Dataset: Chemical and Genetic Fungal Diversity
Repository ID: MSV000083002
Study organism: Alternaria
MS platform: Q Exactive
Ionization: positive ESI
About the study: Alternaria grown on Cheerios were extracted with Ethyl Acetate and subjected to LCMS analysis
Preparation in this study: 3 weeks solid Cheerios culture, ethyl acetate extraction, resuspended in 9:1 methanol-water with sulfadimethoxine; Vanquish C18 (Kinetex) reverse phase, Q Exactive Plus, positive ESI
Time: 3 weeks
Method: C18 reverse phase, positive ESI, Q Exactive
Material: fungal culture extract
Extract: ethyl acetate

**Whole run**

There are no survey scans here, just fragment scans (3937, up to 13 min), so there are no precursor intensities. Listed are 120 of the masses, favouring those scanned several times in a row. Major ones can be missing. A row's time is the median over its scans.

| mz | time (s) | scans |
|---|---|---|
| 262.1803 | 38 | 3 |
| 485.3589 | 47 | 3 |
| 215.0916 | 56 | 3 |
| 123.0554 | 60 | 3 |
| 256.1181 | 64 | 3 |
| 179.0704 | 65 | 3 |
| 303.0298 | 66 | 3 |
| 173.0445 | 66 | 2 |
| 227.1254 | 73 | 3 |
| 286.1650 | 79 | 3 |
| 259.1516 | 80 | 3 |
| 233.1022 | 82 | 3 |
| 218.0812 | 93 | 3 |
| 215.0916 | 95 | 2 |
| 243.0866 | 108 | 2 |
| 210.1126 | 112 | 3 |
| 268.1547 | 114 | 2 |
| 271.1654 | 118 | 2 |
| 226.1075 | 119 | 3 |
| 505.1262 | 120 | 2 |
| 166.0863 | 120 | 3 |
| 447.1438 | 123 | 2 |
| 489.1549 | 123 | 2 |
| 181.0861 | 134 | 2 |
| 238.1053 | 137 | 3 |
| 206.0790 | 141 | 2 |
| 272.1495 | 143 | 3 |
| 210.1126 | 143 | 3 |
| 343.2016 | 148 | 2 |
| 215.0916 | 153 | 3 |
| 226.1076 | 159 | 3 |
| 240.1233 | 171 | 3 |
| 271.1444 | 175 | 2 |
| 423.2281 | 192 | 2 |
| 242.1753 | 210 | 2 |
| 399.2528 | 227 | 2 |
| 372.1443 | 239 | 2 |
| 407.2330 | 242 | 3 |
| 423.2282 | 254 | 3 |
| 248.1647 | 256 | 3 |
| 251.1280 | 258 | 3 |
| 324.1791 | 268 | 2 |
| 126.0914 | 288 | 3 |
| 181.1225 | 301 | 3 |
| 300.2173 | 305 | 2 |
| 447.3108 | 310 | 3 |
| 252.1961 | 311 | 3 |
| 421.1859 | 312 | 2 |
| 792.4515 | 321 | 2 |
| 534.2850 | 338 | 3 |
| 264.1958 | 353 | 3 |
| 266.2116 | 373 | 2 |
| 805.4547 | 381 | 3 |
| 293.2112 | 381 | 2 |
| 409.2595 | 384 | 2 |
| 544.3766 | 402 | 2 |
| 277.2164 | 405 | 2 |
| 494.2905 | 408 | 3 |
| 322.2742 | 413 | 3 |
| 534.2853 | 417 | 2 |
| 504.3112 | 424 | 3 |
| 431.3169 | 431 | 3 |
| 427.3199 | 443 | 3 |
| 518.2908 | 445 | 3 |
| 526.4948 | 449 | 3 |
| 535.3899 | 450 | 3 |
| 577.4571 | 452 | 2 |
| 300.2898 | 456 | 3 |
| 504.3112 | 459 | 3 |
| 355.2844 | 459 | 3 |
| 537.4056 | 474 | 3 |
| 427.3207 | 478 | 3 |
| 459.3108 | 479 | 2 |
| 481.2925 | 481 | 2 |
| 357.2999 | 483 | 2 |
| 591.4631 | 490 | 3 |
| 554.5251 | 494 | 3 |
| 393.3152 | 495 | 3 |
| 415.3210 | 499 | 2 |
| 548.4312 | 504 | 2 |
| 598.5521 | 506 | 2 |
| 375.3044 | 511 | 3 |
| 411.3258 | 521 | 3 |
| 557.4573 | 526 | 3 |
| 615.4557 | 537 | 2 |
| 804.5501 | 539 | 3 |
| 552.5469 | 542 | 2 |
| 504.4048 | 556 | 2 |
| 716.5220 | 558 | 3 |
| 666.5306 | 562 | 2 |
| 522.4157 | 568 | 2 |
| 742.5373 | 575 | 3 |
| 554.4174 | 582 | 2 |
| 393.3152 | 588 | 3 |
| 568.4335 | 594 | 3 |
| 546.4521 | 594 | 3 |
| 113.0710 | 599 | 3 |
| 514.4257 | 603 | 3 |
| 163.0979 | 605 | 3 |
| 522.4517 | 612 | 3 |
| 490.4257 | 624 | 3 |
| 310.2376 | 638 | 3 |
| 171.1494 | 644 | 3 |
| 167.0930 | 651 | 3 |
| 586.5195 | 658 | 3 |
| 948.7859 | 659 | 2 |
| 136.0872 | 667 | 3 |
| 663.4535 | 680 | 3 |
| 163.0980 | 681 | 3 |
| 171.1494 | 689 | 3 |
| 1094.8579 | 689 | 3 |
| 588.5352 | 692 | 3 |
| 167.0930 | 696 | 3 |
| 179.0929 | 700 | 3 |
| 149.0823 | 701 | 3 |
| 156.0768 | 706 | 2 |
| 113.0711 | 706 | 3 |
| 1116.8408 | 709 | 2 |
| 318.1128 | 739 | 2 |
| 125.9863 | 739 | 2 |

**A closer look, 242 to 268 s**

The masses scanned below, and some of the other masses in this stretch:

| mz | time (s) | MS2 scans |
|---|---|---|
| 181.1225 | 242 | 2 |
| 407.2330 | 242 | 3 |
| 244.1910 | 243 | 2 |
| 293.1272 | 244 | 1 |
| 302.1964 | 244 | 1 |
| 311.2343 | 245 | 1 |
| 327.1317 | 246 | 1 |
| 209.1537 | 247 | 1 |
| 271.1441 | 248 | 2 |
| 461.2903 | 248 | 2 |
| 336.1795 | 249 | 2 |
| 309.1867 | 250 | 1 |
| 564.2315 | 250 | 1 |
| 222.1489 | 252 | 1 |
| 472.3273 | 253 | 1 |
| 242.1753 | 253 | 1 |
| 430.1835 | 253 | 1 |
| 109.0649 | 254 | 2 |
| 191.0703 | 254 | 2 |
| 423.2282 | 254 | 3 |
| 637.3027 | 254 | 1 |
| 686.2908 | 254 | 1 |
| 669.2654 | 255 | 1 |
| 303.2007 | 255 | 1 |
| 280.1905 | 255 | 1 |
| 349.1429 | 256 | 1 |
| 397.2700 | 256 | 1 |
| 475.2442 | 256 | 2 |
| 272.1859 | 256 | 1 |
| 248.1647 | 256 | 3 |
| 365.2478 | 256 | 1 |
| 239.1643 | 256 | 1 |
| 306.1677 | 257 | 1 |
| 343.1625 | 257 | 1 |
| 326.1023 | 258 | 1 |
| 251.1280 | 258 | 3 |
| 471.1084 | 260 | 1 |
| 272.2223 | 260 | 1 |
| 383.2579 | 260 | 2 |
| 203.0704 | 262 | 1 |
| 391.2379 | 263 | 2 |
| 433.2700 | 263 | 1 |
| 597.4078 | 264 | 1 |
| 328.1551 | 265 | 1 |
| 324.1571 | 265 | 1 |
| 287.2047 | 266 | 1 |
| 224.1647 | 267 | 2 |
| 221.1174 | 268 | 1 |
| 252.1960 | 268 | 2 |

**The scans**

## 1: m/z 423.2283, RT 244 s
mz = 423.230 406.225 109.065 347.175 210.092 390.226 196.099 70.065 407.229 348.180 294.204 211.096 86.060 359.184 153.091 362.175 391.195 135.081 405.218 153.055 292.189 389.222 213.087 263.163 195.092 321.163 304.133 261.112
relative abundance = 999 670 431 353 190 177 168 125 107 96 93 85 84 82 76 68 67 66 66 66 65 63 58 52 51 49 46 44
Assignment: Ion C25H31N2O4+, likely [M+H]+ of C25H30N2O4; structure open. Estimated probability 0.84.
Peak formulas, by exact mass:
  423.230 precursor
  406.225 C25H30N2O3+•
  405.218 C25H29N2O3+ loss of H2O
  362.175 C23H24NO3+ loss of C2H7NO
  347.175 C22H23N2O2+ loss of C3H8O2
  304.133 C20H18NO2+
  261.112 C15H17O4+
  213.087 C9H13N2O4+
  210.092 C14H12NO+
  196.099 C13H12N2+•
  195.092 C13H11N2+
  153.091 C9H13O2+
  153.055 C8H9O3+
  135.081 C9H11O+
  109.065 C7H9O+
  86.060 C4H8NO+
  70.065 C4H8N+

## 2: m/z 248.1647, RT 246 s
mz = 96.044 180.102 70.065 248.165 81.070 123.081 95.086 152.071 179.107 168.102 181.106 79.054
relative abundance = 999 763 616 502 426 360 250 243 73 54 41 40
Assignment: Composition C15H22NO2+; not identified further. Estimated probability 1.00. Class: Organooxygen compounds.
Peak formulas, by exact mass:
  248.165 precursor
  180.102 C10H14NO2+ loss of C5H8
  179.107 C11H15O2+ loss of C4H7N
  168.102 C9H14NO2+ loss of C6H8
  152.071 C8H10NO2+ loss of C7H12
  123.081 C8H11O+
  96.044 C5H6NO+
  95.086 C7H11+
  81.070 C6H9+
  79.054 C6H7+
  70.065 C4H8N+

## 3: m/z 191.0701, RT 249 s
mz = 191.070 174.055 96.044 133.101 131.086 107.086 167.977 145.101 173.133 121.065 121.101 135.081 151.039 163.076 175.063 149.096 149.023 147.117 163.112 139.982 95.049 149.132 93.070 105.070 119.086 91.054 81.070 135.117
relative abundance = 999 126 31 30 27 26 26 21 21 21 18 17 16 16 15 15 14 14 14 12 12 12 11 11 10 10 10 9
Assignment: Composition C11H11O3+; not identified further. This scan alone may not settle the call.

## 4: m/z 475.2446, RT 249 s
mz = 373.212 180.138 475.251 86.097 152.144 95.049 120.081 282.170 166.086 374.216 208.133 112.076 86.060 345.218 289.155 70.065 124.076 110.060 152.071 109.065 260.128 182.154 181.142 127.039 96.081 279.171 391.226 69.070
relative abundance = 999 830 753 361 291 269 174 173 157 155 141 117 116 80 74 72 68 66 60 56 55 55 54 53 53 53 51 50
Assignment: Low-mass fragments fit 166.086 C9H12NO2+, 152.144 C10H18N+, 152.071 C8H10NO2+, 127.039 C6H7O3+, 124.076 C7H10NO+, 120.081 C8H10N+, 112.076 C6H10NO+, 110.060 C6H8NO+, 109.065 C7H9O+, 96.081 C6H10N+, 95.049 C6H7O+, 86.097 C5H12N+, 86.060 C4H8NO+, 70.065 C4H8N+. Candidate ion formulas, none certain: C25H35N2O7+, score 0.23.

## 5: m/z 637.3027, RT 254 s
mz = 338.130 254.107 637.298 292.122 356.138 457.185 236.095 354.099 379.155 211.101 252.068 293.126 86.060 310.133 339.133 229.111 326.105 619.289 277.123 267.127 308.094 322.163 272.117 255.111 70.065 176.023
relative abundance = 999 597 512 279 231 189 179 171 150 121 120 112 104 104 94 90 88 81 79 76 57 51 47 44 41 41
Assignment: Formula C30H37FN10O5 ([M+H]+), rings plus double bonds: 17. No structure assigned.
Peak formulas, by exact mass:
  637.298 precursor
  619.289 C30H36FN10O4+ loss of H2O
  310.133 C21H16N3+
  292.122 C15H17FN2O3+•
  272.117 C18H14N3+
  254.107 C12H15FN2O3+•
  252.068 C13H7FN5+
  86.060 C4H8NO+
  70.065 C4H8N+

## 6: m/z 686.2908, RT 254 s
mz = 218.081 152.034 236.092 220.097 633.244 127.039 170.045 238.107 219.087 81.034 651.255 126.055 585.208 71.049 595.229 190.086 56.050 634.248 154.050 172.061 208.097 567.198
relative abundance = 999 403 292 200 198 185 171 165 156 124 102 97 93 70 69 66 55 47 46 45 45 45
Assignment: Precursor loses H2O + NH3 to 651.255. Low-mass fragments fit 170.045 C7H8NO4+, 127.039 C6H7O3+, 126.055 C6H8NO2+, 81.034 C5H5O+, 71.049 C4H7O+, 56.050 C3H6N+. Candidate ion formulas, none certain: C46H40NO5+, score 0.16; C34H44N3O12+, score 0.13.

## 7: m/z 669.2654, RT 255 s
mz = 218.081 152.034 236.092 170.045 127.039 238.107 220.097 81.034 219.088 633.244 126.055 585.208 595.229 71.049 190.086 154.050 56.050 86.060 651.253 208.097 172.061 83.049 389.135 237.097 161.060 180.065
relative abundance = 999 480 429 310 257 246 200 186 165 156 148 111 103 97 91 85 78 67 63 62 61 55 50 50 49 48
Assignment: Precursor loses 2 H2O to 633.244. Candidate ion formulas, none certain: C34H41N2O12+, score 0.62. If right, neutral C34H40N2O12, [M+H]+. If C34H41N2O12+: assigned product ions: 651.253 C34H39N2O11+, 633.244 C34H37N2O10+, 595.229 C31H35N2O10+, 585.208 C29H33N2O11+, 389.135 C19H21N2O7+, 238.107 C12H16NO4+, 236.092 C12H14NO4+, 220.097 C12H14NO3+, 218.081 C12H12NO3+, 208.097 C11H14NO3+, 190.086 C11H12NO2+, 180.065 C9H10NO3+, 172.061 C7H10NO4+, 170.045 C7H8NO4+, 161.060 C10H9O2+, 154.050 C7H8NO3+, 152.034 C7H6NO3+, 127.039 C6H7O3+, 126.055 C6H8NO2+, 86.060 C4H8NO+, 83.049 C5H7O+, 81.034 C5H5O+, 71.049 C4H7O+, 56.050 C3H6N+.

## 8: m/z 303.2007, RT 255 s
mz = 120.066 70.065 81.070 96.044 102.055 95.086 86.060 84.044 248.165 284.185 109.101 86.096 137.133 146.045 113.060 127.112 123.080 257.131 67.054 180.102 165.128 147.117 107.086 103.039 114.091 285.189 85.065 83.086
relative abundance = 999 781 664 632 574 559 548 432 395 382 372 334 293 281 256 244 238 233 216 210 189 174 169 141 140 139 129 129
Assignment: Low-mass fragments fit 137.133 C10H17+, 127.112 C8H15O+, 120.066 C4H10NO3+, 113.060 C6H9O2+, 109.101 C8H13+, 103.039 C4H7O3+, 102.055 C4H8NO2+, 96.044 C5H6NO+, 95.086 C7H11+, 86.096 C5H12N+, 86.060 C4H8NO+, 85.065 C5H9O+, 84.044 C4H6NO+, 83.086 C6H11+, 81.070 C6H9+, 70.065 C4H8N+, 67.054 C5H7+.

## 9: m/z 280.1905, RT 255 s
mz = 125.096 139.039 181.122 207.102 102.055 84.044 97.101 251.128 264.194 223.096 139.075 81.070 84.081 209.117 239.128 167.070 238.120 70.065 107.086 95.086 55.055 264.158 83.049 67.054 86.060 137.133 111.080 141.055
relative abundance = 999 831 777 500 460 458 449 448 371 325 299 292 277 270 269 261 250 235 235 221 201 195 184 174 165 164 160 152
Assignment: Ion C16H26NO3+, likely [M+H]+ of C16H25NO3; structure open. This scan alone may not settle the call. Estimated probability 0.80.
Candidates for C16H25NO3 [M+H]+, with the chance of each:
  0.39 deoxyakanthomycin, CC1CC(C)C(c2c(O)ccnc2O)C(C)C(C)(O)C1
  0.61 something else
Peak formulas, by exact mass:
  209.117 C12H17O3+ loss of C4H9N
  207.102 C12H15O3+ loss of C4H11N
  181.122 C11H17O2+ loss of C5H9NO
  167.070 C9H11O3+
  141.055 C7H9O3+
  139.075 C8H11O2+
  139.039 C7H7O3+
  137.133 C10H17+
  125.096 C8H13O+
  111.080 C7H11O+
  107.086 C8H11+
  102.055 C4H8NO2+
  97.101 C7H13+
  95.086 C7H11+
  86.060 C4H8NO+
  84.081 C5H10N+
  84.044 C4H6NO+
  83.049 C5H7O+
  81.070 C6H9+
  70.065 C4H8N+
  67.054 C5H7+
  55.055 C4H7+

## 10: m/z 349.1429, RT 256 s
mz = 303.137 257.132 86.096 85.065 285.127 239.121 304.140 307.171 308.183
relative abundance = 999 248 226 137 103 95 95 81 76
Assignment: Precursor loses CH2O2 to 303.137, CH2O2 + H2O to 285.127. Candidate ion formulas, none certain: C14H25N2O6S+, score 0.86. If right, neutral C14H24N2O6S, [M+H]+. If C14H25N2O6S+: fragments: 303.137 C13H23N2O4S+, 285.127 C13H21N2O3S+, 257.132 C12H21N2O2S+, 239.121 C12H19N2OS+, 86.096 C5H12N+, 85.065 C5H9O+.

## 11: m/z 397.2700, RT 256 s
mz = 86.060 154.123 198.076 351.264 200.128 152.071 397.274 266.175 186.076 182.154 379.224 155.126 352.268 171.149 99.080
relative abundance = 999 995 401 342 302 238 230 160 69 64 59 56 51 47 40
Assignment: Tentative composition C21H37N2O5+. Estimated probability 0.78.
Peak formulas, by exact mass:
  397.274 precursor
  351.264 C20H35N2O3+ loss of CH2O2
  266.175 C15H24NO3+
  200.128 C10H18NO3+
  198.076 C9H12NO4+
  186.076 C8H12NO4+
  182.154 C11H20NO+
  171.149 C9H19N2O+
  154.123 C9H16NO+
  152.071 C8H10NO2+
  99.080 C6H11O+
  86.060 C4H8NO+

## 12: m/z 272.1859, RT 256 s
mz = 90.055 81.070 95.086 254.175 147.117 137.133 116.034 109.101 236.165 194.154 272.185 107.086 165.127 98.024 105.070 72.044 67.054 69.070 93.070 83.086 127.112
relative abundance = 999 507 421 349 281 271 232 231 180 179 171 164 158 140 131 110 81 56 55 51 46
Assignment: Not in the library, but it fragments like 3-hydroxydecanoyl alanine (CCCCCCCC(O)CC(=O)NC(C)C(=O)O) offset by +12.0000 = +C. Ion C14H26NO4+, neutral C14H25NO4. The link is tentative.
Peak formulas, by exact mass:
  272.185 precursor
  254.175 C14H24NO3+ loss of H2O
  165.127 C11H17O+
  147.117 C11H15+
  137.133 C10H17+
  109.101 C8H13+
  107.086 C8H11+
  105.070 C8H9+
  95.086 C7H11+
  93.070 C7H9+
  90.055 C3H8NO2+
  83.086 C6H11+
  81.070 C6H9+
  69.070 C5H9+
  67.054 C5H7+

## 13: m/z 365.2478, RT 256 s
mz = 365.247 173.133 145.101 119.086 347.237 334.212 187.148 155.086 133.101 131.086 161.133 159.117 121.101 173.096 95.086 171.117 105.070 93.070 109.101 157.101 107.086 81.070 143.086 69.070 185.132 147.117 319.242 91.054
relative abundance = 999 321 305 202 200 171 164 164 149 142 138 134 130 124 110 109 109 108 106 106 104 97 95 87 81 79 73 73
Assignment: Composition C25H33O2+; not identified further. Estimated probability 1.00.
Peak formulas, by exact mass:
  365.247 precursor
  347.237 C25H31O+ loss of H2O
  319.242 C24H31+ loss of CH2O2
  187.148 C14H19+
  185.132 C14H17+
  173.133 C13H17+
  173.096 C12H13O+
  171.117 C13H15+
  161.133 C12H17+
  159.117 C12H15+
  157.101 C12H13+
  155.086 C12H11+
  147.117 C11H15+
  145.101 C11H13+
  143.086 C11H11+
  133.101 C10H13+
  131.086 C10H11+
  121.101 C9H13+
  119.086 C9H11+
  109.101 C8H13+
  107.086 C8H11+
  105.070 C8H9+
  95.086 C7H11+
  93.070 C7H9+
  91.054 C7H7+
  81.070 C6H9+
  69.070 C5H9+

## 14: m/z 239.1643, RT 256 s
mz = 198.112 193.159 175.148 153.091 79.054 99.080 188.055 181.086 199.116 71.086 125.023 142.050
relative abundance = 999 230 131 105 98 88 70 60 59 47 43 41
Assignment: Tentative composition C14H23O3+. Much of the strong signal is not assigned to this ion.

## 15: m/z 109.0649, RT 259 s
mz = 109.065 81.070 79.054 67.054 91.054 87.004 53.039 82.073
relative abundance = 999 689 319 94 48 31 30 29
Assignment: Composition C7H9O+; not identified further. Estimated probability 1.00.
Peak formulas, by exact mass:
  109.065 precursor
  91.054 C7H7+ loss of H2O
  81.070 C6H9+ loss of CO
  79.054 C6H7+ loss of CH2O
  67.054 C5H7+ loss of C2H2O
  53.039 C4H5+ loss of C3H4O

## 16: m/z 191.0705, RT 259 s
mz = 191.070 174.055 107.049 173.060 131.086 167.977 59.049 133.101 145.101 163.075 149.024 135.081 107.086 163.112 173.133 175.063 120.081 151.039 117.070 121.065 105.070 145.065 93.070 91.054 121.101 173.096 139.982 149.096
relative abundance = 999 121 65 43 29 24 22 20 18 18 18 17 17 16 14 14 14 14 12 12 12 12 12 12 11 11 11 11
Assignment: Precursor loses H2O to 173.060, CO to 163.075, C3H6 to 149.024. Low-mass fragments fit 135.081 C9H11O+, 131.086 C10H11+, 121.065 C8H9O+, 117.070 C9H9+, 107.049 C7H7O+, 105.070 C8H9+, 93.070 C7H9+, 91.054 C7H7+, 59.049 C3H7O+.

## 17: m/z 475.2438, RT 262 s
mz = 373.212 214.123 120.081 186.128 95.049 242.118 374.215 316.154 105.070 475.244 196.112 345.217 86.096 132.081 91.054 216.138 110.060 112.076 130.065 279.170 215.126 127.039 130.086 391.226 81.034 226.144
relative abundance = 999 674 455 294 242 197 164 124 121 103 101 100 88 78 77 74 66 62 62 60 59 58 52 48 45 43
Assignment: Tentative composition C25H35N2O7+. Estimated probability 0.76.
Peak formulas, by exact mass:
  475.244 precursor
  373.212 C21H29N2O4+
  345.217 C20H29N2O3+
  316.154 C18H22NO4+
  279.170 C15H23N2O3+
  242.118 C15H16NO2+
  226.144 C12H20NO3+
  216.138 C14H18NO+
  214.123 C14H16NO+
  196.112 C14H14N+
  186.128 C13H16N+
  132.081 C9H10N+
  130.086 C6H12NO2+
  130.065 C9H8N+
  127.039 C6H7O3+
  120.081 C8H10N+
  112.076 C6H10NO+
  110.060 C6H8NO+
  105.070 C8H9+
  95.049 C6H7O+
  91.054 C7H7+
  86.096 C5H12N+
  81.034 C5H5O+

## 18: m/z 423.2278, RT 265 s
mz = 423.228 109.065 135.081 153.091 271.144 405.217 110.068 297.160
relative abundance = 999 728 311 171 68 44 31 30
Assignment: Ion C25H31N2O4+, likely [M+H]+ of C25H30N2O4; structure open. Estimated probability 0.70.
Peak formulas, by exact mass:
  423.228 precursor
  405.217 C25H29N2O3+ loss of H2O
  297.160 C18H21N2O2+
  271.144 C16H19N2O2+
  153.091 C9H13O2+
  135.081 C9H11O+
  109.065 C7H9O+

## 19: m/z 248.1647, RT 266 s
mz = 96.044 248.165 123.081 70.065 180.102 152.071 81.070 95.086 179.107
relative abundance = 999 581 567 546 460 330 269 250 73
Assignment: Composition C15H22NO2+; not identified further. Estimated probability 1.00. Class: Organooxygen compounds.
Peak formulas, by exact mass:
  248.165 precursor
  180.102 C10H14NO2+ loss of C5H8
  179.107 C11H15O2+ loss of C4H7N
  152.071 C8H10NO2+ loss of C7H12
  123.081 C8H11O+
  96.044 C5H6NO+
  95.086 C7H11+
  81.070 C6H9+
  70.065 C4H8N+

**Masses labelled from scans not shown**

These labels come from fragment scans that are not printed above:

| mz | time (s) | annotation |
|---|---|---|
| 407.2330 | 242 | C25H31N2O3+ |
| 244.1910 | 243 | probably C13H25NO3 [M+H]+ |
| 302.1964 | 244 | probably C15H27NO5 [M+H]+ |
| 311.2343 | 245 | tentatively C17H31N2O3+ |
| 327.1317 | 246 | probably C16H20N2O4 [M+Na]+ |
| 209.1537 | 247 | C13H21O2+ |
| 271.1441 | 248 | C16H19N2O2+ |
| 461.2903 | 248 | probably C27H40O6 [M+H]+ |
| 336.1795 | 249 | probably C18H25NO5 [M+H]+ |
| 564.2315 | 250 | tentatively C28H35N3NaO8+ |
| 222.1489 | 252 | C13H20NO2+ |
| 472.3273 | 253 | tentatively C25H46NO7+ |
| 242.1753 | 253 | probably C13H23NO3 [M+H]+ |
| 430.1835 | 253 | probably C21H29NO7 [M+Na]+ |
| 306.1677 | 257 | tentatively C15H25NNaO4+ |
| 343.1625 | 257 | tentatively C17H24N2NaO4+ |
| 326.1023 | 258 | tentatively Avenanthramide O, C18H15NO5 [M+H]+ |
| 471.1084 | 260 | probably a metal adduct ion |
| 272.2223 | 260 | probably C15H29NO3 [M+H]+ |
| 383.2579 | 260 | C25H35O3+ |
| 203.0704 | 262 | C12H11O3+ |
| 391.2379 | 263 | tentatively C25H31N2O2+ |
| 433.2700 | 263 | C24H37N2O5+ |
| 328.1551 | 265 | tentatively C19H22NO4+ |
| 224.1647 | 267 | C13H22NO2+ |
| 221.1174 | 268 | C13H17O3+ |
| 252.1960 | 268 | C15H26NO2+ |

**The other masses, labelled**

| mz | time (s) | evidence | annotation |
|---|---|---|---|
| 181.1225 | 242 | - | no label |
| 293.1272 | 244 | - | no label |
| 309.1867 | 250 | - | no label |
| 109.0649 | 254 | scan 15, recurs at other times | C7H9O+ (perhaps background, or a peak's tail) |
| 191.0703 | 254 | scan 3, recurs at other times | probably C11H11O3+ (perhaps background, or a peak's tail) |
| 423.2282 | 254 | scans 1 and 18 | probably C25H30N2O4 [M+H]+ |
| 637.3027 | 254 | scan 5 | probably C30H37FN10O5 [M+H]+ |
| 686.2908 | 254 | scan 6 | no label |
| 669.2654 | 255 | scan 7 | no label |
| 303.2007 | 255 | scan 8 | no label |
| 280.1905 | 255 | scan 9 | probably C16H25NO3 [M+H]+ |
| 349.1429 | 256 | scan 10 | no label |
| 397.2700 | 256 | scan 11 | tentatively C21H37N2O5+ |
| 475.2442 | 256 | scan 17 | tentatively C25H35N2O7+ |
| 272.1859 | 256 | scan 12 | C14H26NO4+ |
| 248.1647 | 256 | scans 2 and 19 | C15H22NO2+ |
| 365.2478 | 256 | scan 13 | C25H33O2+ |
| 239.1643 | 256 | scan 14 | tentatively C14H23O3+ (the spectrum may be mixed) |
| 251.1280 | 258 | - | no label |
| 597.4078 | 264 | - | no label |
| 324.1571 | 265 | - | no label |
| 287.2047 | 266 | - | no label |